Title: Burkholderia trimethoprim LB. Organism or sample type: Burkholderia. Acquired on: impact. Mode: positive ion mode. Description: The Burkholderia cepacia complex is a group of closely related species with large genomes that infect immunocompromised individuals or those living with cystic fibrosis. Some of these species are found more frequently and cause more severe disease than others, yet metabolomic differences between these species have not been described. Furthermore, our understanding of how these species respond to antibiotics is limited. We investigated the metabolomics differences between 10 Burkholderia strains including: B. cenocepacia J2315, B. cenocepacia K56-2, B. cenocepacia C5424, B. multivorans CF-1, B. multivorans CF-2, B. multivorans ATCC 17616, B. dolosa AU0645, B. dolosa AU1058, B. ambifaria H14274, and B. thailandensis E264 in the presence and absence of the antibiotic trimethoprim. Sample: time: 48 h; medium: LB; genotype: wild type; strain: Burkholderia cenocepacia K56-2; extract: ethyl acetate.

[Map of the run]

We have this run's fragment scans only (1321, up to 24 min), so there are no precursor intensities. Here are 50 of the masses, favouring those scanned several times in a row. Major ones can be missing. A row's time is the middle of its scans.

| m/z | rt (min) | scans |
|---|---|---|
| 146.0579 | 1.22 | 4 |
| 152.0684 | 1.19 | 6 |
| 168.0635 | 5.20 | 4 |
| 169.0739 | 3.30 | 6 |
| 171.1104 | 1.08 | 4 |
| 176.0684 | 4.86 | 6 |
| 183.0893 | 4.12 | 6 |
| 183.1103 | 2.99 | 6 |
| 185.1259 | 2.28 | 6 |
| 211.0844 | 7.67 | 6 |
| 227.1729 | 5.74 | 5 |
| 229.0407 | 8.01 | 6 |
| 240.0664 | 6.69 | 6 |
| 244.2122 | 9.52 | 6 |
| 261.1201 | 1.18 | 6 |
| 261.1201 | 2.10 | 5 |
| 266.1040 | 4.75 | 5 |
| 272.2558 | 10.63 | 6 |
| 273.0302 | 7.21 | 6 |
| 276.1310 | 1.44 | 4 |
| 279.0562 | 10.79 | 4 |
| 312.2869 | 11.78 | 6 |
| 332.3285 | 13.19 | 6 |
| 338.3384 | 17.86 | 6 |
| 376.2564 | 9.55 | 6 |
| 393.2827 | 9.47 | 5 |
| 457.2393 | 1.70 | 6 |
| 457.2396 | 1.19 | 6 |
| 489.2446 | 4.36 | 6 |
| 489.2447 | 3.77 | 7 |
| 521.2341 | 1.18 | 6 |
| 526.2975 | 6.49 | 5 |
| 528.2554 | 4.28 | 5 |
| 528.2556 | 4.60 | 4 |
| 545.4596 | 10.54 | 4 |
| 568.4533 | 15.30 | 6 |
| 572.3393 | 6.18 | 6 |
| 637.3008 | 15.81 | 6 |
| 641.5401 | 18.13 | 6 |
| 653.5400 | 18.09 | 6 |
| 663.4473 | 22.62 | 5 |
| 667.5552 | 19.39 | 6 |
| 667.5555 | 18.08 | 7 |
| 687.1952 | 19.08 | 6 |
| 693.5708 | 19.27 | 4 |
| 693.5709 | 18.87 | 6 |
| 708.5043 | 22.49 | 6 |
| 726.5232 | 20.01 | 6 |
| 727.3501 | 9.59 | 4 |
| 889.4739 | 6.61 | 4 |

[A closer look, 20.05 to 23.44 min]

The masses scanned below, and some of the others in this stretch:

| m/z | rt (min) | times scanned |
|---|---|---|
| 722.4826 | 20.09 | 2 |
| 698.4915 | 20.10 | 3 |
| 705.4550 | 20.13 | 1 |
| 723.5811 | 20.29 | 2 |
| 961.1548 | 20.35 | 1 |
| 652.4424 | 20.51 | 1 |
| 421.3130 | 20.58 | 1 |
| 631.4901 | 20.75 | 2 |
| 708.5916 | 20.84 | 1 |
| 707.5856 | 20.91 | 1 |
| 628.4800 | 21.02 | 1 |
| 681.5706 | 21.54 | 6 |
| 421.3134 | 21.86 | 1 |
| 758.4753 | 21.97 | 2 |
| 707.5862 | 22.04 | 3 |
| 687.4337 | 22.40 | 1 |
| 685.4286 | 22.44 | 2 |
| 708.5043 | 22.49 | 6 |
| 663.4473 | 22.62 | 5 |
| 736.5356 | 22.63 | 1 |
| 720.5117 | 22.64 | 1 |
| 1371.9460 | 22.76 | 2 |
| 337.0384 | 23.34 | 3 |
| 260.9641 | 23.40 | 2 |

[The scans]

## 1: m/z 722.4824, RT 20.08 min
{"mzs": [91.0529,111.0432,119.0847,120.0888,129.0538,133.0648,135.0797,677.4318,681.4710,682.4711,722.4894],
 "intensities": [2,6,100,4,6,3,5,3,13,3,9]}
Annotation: Low-mass fragments fit 119.0847 C9H11+. Candidate ion formulas, none certain: C46H64N3O4+ 0.08. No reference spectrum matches.

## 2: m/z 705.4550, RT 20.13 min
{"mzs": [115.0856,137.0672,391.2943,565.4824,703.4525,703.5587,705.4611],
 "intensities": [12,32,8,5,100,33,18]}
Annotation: Best ion formula, uncertain: C42H64NaO7+. The selected precursor is its M+2 isotope peak.

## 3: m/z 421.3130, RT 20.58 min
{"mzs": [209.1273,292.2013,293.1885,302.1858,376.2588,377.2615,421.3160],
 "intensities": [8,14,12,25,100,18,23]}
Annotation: Mass differences fit C2H7N to 376.2588. Candidate ion formulas, none certain: C23H41N4O3+ 0.29. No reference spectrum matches.

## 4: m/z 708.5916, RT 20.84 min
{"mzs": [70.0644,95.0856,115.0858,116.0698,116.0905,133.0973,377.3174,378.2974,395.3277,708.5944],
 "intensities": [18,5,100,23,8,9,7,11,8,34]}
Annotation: Likely formula C42H78N2O6 ([M+H]+, ion C42H79N2O6+). The selected precursor is its M+1 isotope peak.

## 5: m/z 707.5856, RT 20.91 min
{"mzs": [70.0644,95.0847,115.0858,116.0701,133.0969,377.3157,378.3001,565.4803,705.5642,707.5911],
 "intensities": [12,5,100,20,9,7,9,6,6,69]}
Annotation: Likely formula C42H78N2O6 ([M+H]+, ion C42H79N2O6+).
Annotated peaks: 707.5911 precursor | 565.4803 C35H65O5+ | 378.3001 C23H40NO3+ | 377.3157 C23H41N2O2+ | 133.0969 C5H13N2O2+ | 116.0701 C5H10NO2+ | 115.0858 C5H11N2O+ | 95.0847 C7H11+ | 70.0644 C4H8N+

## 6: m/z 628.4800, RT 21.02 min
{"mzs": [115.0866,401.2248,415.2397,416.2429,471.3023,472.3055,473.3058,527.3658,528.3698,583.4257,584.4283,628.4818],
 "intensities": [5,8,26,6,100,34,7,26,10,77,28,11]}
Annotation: Mass differences fit C2H7N to 583.4257. Low-mass fragments fit 115.0866 C5H11N2O+. No formula scored well. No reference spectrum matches.

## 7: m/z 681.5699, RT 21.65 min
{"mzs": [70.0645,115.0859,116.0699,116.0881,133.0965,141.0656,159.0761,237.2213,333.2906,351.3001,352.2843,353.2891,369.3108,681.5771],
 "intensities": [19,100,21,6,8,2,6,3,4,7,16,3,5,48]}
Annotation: [M+H]+ of C40H76N2O6; a weak lead is CCCCCCCCCCCCCC(CC(=O)NC(CCCN)C(=O)O)OC(=O)CC(O)CCCCCCCC1CC1CCCCCC or something close to it.
Annotated peaks: 681.5771 precursor | 369.3108 C21H41N2O3+ | 352.2843 C21H38NO3+ | 351.3001 C21H39N2O2+ | 333.2906 C21H37N2O+ | 159.0761 C6H11N2O3+ | 133.0965 C5H13N2O2+ | 116.0699 C5H10NO2+ | 115.0859 C5H11N2O+ | 70.0645 C4H8N+

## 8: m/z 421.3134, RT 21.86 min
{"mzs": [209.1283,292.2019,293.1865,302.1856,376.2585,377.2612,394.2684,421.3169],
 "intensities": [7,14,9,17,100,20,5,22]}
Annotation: Mass differences fit C2H7N to 376.2585. Candidate ion formulas, none certain: C23H41N4O3+ 0.29. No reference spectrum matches.

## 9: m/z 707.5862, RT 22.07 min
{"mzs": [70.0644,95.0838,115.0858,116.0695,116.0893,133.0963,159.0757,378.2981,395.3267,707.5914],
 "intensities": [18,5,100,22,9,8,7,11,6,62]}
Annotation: Likely formula C42H78N2O6 ([M+H]+, ion C42H79N2O6+).
Annotated peaks: 707.5914 precursor | 395.3267 C23H43N2O3+ | 378.2981 C23H40NO3+ | 159.0757 C6H11N2O3+ | 133.0963 C5H13N2O2+ | 116.0695 C5H10NO2+ | 115.0858 C5H11N2O+ | 70.0644 C4H8N+

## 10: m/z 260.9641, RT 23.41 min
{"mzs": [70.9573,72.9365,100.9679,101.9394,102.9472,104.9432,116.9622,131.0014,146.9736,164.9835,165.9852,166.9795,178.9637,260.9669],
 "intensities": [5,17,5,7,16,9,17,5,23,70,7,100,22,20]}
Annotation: Likely inorganic or metal-containing ion.

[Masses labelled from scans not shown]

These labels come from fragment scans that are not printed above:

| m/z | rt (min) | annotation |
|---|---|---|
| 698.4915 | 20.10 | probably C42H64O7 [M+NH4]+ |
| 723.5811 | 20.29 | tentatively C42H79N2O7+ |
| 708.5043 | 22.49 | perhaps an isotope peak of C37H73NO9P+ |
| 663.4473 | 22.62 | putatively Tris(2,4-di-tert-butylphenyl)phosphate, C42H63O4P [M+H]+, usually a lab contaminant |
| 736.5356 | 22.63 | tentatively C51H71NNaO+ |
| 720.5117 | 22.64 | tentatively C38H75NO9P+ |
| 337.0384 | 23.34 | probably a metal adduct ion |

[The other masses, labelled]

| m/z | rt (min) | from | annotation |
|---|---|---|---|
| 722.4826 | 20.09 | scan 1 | not assigned |
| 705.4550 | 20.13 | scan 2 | perhaps an isotope peak of C42H64NaO7+ |
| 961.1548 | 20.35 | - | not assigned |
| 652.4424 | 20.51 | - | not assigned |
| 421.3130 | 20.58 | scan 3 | not assigned |
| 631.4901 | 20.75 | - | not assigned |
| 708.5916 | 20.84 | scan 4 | perhaps an isotope peak of C42H79N2O6+ |
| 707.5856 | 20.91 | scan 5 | probably C42H78N2O6 [M+H]+ |
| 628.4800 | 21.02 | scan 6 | not assigned |
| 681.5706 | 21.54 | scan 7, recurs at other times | tentatively CCCCCCCCCCCCCC(CC(=O)NC(CCCN)C(=O)O)OC(=O)CC(O)CCCCCCCC1CC1CCCCCC or an isomer, C40H76N2O6 [M+H]+ (perhaps background, or a peak's tail) |
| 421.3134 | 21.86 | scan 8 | not assigned |
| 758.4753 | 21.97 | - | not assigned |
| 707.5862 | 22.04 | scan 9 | probably C42H78N2O6 [M+H]+ |
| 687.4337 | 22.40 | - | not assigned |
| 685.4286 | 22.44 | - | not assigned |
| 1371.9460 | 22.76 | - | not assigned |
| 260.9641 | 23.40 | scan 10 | probably an inorganic or metal-containing ion |